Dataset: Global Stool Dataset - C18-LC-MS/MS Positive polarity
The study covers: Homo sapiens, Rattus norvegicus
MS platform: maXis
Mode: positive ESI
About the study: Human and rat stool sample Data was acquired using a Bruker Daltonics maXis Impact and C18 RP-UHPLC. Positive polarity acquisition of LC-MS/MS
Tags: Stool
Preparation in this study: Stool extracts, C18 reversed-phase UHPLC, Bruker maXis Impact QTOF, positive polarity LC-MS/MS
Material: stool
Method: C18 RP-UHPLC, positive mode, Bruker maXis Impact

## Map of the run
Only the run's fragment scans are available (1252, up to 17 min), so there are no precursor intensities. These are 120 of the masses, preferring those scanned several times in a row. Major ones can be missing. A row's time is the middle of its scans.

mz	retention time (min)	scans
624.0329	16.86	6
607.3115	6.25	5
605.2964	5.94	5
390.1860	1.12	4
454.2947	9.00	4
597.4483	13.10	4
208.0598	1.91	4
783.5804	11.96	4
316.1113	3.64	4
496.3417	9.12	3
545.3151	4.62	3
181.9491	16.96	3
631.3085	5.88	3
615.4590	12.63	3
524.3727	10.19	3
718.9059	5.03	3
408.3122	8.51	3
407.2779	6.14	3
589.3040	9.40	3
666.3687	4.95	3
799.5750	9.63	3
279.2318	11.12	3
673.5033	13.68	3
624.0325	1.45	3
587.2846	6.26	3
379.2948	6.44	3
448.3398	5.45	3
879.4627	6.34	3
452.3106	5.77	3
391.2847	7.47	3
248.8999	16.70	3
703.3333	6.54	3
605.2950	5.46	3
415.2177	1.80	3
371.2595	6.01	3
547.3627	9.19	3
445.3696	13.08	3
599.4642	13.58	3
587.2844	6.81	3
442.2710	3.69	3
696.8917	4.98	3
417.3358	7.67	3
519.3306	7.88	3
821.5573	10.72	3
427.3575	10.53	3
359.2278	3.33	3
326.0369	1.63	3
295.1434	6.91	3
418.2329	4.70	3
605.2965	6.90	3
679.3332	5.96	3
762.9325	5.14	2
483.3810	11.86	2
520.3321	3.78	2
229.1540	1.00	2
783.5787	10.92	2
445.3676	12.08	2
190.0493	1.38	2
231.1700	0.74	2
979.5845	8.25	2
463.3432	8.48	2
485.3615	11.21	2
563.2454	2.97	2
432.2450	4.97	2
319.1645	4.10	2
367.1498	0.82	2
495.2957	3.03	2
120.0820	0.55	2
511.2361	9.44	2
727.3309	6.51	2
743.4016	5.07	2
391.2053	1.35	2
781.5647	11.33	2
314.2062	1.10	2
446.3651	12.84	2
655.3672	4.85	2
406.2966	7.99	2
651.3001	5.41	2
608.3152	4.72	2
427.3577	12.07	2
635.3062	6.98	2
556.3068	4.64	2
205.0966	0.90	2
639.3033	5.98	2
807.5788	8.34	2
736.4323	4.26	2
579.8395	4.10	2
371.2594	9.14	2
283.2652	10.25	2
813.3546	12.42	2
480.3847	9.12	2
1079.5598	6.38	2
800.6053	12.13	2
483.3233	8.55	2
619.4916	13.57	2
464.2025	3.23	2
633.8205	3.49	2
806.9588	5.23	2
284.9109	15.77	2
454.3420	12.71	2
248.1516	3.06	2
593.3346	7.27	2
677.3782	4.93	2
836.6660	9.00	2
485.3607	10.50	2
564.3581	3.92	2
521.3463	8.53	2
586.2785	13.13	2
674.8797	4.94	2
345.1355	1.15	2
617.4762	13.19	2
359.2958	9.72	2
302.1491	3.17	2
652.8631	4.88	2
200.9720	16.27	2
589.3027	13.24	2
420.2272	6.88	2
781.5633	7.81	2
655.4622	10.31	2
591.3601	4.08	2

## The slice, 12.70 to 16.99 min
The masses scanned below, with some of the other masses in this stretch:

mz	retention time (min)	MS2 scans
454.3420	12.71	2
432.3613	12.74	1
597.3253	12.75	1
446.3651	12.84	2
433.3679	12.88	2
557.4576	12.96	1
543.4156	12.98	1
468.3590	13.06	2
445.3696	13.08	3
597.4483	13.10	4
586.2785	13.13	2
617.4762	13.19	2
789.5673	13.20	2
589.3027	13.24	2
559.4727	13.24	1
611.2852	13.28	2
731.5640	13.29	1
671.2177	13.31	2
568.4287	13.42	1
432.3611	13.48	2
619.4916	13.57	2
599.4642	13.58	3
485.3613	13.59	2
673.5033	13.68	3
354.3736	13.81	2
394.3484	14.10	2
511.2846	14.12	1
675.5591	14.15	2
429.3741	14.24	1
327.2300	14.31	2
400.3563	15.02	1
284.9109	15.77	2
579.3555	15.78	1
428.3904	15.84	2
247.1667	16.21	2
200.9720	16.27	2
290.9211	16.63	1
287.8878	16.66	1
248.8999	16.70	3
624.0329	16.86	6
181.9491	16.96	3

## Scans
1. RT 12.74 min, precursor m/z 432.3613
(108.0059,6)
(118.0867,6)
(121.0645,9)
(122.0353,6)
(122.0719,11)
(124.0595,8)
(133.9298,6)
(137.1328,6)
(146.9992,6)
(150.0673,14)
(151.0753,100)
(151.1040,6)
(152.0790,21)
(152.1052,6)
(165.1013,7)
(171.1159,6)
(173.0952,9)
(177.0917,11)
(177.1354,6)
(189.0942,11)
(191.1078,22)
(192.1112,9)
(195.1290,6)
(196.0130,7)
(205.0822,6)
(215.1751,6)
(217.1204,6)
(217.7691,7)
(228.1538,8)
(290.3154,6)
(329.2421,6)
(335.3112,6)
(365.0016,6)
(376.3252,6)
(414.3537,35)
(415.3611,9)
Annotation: Fragments with one fitting formula: 137.1328 C10H17+, 118.0867 C5H12NO2+. Tentative formulas, best first: C24H51NO3P+, score 0.10.

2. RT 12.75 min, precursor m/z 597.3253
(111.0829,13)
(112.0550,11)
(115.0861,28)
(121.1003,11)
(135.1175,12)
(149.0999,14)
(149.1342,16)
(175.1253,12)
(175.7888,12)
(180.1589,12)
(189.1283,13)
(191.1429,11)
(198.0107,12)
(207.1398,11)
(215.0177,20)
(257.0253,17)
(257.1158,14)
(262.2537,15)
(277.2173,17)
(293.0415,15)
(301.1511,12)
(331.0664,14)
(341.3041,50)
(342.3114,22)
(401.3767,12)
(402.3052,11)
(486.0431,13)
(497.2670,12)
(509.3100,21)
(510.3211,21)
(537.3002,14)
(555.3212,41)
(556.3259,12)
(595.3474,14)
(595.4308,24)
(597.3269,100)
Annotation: Losses from the precursor: C2H4O2 to 537.3002. Fragments with one fitting formula: 135.1175 C10H15+, 115.0861 C5H11N2O+.

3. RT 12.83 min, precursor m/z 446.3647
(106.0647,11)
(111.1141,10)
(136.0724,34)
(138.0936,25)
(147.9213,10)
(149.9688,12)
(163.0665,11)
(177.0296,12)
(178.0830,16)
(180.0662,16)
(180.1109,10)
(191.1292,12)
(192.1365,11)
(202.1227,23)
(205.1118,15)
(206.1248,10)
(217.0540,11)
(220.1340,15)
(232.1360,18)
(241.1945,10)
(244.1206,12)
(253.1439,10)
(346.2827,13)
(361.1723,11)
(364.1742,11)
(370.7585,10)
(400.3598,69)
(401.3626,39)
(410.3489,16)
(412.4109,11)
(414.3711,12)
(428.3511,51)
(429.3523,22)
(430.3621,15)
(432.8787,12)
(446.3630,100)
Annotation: Best ion formula, uncertain: C28H48NO3+.

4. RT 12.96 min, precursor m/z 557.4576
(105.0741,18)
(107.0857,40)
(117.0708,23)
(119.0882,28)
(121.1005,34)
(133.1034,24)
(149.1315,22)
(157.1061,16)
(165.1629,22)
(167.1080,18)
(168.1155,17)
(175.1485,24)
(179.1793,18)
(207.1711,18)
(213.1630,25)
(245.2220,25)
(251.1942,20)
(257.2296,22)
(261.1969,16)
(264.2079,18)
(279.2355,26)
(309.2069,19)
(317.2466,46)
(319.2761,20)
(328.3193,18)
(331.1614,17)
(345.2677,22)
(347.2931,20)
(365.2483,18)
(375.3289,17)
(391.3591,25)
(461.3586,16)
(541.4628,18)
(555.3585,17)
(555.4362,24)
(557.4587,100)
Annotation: Best ion formula, uncertain: C36H61O4+.
Assigned peaks:
107.0857: C8H11+
117.0708: C9H9+
121.1005: C9H13+
149.1315: C11H17+
165.1629: C12H21+
167.1080: C10H15O2+
175.1485: C13H19+
179.1793: C13H23+
213.1630: C16H21+
309.2069: C18H29O4+
317.2466: C21H33O2+
347.2931: C23H39O2+
375.3289: C25H43O2+
391.3591: C26H47O2+
461.3586: C29H49O4+ (loss of C7H12)
557.4587: C36H61O4+ precursor

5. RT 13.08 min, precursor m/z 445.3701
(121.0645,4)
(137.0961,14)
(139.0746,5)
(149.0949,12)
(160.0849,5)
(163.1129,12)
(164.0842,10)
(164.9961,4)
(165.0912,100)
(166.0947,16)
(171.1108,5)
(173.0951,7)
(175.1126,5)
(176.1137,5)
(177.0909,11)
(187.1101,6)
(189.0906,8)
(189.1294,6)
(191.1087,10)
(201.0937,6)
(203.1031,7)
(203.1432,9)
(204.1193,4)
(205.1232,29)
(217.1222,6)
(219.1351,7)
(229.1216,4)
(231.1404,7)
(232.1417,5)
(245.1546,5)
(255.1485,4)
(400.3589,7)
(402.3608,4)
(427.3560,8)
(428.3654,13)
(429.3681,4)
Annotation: Composition C29H49O3+; not identified further. Class: Prenol lipids.
Assigned peaks:
121.0645: C8H9O+
137.0961: C9H13O+
139.0746: C8H11O2+
149.0949: C10H13O+
163.1129: C11H15O+
165.0912: C10H13O2+
173.0951: C12H13O+
175.1126: C12H15O+
177.0909: C11H13O2+
187.1101: C13H15O+
189.0906: C12H13O2+
203.1432: C14H19O+
205.1232: C13H17O2+
217.1222: C14H17O2+
219.1351: C14H19O2+
229.1216: C15H17O2+
245.1546: C16H21O2+
427.3560: C29H47O2+ (loss of H2O)
Possible structures for C29H48O3 [M+H]+ (probability):
Cc1c(C)c2c(c(C)c1O)CC(=O)C(C)(CCCC(C)CCCC(C)CCCC(C)C)O2, p=7%
Cc1c(C)c2c(c(C)c1O)CCC(C)(CCCC(C)CCCC(C)CCCC(C)C=O)O2 (in silico), p=5%
not listed, p=88%

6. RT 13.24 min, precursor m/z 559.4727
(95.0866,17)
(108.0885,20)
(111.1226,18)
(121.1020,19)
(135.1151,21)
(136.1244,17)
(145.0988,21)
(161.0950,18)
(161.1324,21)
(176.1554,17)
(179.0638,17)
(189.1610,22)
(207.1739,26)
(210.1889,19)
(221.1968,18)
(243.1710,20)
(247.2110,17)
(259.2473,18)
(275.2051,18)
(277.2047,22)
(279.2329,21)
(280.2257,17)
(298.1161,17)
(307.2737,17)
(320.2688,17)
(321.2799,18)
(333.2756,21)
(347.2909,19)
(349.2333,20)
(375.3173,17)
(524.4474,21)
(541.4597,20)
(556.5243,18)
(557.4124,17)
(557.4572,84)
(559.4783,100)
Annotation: Best ion formula, uncertain: C36H63O4+.

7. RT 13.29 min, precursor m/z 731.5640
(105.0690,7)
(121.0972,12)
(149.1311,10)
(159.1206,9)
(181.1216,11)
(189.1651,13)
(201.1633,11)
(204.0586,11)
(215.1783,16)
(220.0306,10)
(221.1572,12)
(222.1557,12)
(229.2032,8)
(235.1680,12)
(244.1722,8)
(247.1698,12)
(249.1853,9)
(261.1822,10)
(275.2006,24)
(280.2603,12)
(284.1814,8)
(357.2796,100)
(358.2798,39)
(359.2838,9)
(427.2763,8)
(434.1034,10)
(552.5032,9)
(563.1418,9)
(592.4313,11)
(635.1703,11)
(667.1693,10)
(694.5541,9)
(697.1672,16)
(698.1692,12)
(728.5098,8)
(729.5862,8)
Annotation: Best ion formula, uncertain: C48H75O5+.
Assigned peaks:
105.0690: C8H9+
149.1311: C11H17+
181.1216: C11H17O2+
189.1651: C14H21+
201.1633: C15H21+
215.1783: C16H23+
235.1680: C15H23O2+
247.1698: C16H23O2+
249.1853: C16H25O2+
261.1822: C17H25O2+
275.2006: C18H27O2+
357.2796: C24H37O2+
Possible structures for C48H74O5 [M+H]+ (probability):
CCC=CCC=CCC=CCC=CCC=CCC=CCCCCC(=O)OC1CCC2(C)C(CCC3C2CC(O)C2(C)C(C(C)CCC(=O)O)CCC32)C1, p=39%
not listed, p=61%

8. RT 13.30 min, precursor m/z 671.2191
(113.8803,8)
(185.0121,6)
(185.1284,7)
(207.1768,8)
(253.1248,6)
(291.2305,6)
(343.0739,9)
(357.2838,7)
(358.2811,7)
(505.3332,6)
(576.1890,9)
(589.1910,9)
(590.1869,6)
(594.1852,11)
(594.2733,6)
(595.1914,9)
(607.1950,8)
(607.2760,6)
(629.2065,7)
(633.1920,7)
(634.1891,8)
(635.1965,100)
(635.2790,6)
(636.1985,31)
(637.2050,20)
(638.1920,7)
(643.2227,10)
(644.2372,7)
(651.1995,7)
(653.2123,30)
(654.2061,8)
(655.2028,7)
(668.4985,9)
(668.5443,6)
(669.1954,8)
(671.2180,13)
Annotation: C29H34F3N4O11+ fits the precursor's mass; [M+H]+ of C29H33F3N4O11. Structure not assigned.
Assigned peaks:
185.1284: C9H17N2O2+
207.1768: C11H24FO2+
629.2065: C27H32F3N4O10+ (loss of C2H2O)
633.1920: C29H31F2N4O10+
635.1965: C29H30F3N4O9+ (loss of 2 H2O)
643.2227: C28H34F3N4O10+ (loss of CO)
653.2123: C29H32F3N4O10+ (loss of H2O)
671.2180: C29H34F3N4O11+ precursor

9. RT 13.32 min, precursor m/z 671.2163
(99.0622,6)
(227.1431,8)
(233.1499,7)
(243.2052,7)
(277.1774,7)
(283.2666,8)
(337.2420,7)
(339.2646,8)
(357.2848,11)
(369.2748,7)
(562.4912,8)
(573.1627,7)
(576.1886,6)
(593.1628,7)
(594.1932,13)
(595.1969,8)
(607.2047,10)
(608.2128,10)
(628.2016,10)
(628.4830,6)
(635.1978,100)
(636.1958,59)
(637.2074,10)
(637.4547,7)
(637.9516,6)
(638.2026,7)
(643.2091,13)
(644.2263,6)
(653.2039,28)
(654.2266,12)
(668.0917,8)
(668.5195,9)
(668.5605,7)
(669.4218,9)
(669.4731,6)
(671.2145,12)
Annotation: Losses from the precursor: H2O to 653.2039. Tentative formulas, best first: C34H41BrFN2O6+, score 0.88. If right, neutral C34H40BrFN2O6, [M+H]+. Assuming C34H41BrFN2O6+: fragments: 653.2039 C34H39BrFN2O5+, 638.2026 C34H41BrNO6+, 636.1958 C34H39BrNO6+, 635.1978 C34H37BrFN2O4+, 628.2016 C33H40BrFNO5+, 595.1969 C32H37BrFN2O3+, 243.2052 C13H27N2O2+, 233.1499 C10H21N2O4+, 99.0622 C6H8F+.

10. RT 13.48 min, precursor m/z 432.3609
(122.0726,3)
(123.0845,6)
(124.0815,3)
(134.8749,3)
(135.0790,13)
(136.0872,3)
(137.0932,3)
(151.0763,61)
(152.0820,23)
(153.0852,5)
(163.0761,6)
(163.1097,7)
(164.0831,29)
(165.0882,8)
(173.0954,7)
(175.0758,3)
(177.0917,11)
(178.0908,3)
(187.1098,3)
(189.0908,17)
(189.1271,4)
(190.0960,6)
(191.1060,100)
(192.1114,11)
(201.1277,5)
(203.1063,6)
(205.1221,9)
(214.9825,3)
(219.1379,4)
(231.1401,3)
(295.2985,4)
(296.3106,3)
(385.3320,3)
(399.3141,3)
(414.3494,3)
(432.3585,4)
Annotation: Tentative formulas, best first: C26H46N3O2+, score 0.79. If right, neutral C26H45N3O2, [M+H]+. Assuming C26H46N3O2+: fragment formulas: 295.2985 C20H39O+, 219.1379 C14H19O2+, 205.1221 C13H17O2+, 203.1063 C13H15O2+, 201.1277 C14H17O+, 191.1060 C12H15O2+, 189.0908 C12H13O2+, 177.0917 C11H13O2+, 173.0954 C12H13O+, 163.0761 C10H11O2+, 151.0763 C9H11O2+.

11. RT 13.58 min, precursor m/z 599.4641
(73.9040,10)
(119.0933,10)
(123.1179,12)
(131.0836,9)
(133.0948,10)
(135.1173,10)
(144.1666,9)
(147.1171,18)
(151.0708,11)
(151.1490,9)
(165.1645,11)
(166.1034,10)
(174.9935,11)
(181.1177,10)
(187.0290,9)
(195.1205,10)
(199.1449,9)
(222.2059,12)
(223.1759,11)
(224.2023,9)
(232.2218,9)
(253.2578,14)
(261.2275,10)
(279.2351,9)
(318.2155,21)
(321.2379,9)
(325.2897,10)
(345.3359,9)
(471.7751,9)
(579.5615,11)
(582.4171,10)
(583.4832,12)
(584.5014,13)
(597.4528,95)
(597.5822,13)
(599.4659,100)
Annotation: Best ion formula, uncertain: C36H64NaO5+. This ion alone may not settle the call.

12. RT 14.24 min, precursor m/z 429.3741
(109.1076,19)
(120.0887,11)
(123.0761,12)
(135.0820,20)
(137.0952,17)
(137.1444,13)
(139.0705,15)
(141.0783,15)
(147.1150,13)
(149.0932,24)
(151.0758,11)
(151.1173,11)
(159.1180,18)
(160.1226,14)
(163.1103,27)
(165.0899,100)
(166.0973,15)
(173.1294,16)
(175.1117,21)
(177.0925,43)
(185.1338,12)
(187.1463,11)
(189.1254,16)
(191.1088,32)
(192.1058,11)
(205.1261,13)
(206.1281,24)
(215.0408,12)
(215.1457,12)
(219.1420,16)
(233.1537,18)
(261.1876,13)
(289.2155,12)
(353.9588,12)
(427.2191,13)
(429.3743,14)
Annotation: Best ion formula, uncertain: C29H49O2+.
Assigned peaks:
135.0820: C9H11O+
137.0952: C9H13O+
147.1150: C11H15+
151.0758: C9H11O2+
159.1180: C12H15+
163.1103: C11H15O+
165.0899: C10H13O2+
175.1117: C12H15O+
177.0925: C11H13O2+
185.1338: C14H17+
187.1463: C14H19+
189.1254: C13H17O+
233.1537: C15H21O2+
289.2155: C19H29O2+
429.3743: C29H49O2+ precursor

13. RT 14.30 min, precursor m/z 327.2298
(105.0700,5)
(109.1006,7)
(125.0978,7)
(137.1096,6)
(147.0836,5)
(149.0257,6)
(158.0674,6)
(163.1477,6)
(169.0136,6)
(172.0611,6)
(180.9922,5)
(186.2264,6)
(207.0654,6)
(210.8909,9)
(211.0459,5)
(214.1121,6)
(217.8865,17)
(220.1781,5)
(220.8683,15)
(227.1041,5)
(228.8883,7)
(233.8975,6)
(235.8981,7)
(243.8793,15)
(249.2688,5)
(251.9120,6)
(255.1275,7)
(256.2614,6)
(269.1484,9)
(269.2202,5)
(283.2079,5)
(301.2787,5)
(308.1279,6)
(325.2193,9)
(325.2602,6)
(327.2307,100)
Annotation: Best ion formula, uncertain: C22H31O2+. This scan alone may not settle the call.

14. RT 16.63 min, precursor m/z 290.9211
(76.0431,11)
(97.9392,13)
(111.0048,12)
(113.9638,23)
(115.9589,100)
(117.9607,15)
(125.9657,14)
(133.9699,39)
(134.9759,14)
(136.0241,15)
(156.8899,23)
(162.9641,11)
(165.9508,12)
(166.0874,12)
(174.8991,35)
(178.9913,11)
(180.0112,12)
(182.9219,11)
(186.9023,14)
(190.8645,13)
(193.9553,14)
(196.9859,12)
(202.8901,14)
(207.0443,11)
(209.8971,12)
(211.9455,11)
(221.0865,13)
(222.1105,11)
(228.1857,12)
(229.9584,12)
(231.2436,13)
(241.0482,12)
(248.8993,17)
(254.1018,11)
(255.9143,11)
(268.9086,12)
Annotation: Likely inorganic or metal-containing ion. This scan alone may not settle the call.

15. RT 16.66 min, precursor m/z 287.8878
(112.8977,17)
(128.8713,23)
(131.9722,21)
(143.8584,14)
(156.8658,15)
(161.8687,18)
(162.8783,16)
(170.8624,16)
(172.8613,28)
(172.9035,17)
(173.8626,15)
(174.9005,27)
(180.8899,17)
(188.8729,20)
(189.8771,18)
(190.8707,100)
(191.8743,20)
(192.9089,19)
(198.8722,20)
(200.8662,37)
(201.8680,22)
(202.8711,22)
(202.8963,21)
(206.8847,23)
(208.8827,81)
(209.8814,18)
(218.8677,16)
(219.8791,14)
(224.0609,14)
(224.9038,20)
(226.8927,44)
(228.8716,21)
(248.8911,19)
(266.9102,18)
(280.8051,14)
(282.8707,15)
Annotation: Best ion formula, uncertain: C4H5Cl2KNO5S+. This scan alone may not settle the call. Some main peaks are unassigned, so the spectrum may be mixed.

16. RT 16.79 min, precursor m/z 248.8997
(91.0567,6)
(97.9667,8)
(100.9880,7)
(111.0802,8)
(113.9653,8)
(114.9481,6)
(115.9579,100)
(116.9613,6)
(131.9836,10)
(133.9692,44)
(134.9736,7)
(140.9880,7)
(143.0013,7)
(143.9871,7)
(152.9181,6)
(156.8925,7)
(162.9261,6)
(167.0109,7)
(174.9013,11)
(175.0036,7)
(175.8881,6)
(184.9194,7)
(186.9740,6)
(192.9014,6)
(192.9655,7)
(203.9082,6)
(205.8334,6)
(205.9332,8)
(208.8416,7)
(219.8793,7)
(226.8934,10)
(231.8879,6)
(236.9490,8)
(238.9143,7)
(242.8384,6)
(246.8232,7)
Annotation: Likely inorganic or metal-containing ion. This scan alone may not settle the call.

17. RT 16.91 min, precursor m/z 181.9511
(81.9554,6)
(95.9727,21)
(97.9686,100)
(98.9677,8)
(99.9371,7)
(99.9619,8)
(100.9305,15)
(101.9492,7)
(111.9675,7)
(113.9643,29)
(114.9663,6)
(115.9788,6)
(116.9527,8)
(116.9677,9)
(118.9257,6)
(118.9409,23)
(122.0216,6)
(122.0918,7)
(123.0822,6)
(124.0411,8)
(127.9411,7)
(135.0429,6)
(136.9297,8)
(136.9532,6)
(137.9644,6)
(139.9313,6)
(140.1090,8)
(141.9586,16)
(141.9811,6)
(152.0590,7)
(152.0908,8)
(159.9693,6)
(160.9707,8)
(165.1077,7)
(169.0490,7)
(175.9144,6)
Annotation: Likely inorganic or metal-containing ion.

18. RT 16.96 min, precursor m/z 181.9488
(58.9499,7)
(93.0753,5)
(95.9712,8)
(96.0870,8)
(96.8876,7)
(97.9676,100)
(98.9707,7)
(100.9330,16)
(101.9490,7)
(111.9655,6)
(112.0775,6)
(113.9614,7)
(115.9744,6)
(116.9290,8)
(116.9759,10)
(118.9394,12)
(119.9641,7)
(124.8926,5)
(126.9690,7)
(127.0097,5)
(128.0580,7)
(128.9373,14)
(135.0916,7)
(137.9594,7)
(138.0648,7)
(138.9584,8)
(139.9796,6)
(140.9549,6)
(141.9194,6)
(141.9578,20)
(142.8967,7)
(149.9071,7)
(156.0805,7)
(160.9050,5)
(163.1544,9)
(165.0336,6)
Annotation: Likely inorganic or metal-containing ion. This scan alone may not settle the call.

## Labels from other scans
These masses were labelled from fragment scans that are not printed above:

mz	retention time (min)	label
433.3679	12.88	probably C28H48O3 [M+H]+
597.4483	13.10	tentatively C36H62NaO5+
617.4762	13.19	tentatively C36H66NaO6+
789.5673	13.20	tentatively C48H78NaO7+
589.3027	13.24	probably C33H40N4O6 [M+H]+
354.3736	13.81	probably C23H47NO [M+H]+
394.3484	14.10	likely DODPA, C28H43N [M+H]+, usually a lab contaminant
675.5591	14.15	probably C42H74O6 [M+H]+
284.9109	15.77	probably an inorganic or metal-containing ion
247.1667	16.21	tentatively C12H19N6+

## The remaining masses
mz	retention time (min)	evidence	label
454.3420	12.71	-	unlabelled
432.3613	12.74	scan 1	unlabelled
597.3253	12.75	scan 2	unlabelled
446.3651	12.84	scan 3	tentatively C28H48NO3+
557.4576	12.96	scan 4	tentatively C36H61O4+
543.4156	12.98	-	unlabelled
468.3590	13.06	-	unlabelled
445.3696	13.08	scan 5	C29H49O3+
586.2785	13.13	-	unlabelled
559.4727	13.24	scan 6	tentatively C36H63O4+
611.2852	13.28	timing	probably [M+Na]+ of the molecule that gives 589.3027 (C33H40N4O6)
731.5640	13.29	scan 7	tentatively C48H75O5+
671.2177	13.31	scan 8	probably C29H33F3N4O11 [M+H]+
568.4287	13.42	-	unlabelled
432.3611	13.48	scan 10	unlabelled
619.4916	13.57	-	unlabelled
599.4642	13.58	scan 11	tentatively C36H64NaO5+
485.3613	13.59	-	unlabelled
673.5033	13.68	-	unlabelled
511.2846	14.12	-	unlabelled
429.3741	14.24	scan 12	tentatively C29H49O2+
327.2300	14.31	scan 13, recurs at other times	tentatively C22H31O2+ (perhaps background, or a peak's tail)
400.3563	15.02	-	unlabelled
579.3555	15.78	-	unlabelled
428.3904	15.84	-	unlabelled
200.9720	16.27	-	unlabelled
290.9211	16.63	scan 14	probably an inorganic or metal-containing ion
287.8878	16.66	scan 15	tentatively C4H5Cl2KNO5S+ (the spectrum may be mixed)
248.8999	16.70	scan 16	probably an inorganic or metal-containing ion
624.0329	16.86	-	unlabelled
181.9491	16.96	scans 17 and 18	probably an inorganic or metal-containing ion

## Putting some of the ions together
- At 13.24 min, 2 masses probably come from one molecule, C33H40N4O6: 589.3027 [M+H]+ and 611.2852 [M+Na]+.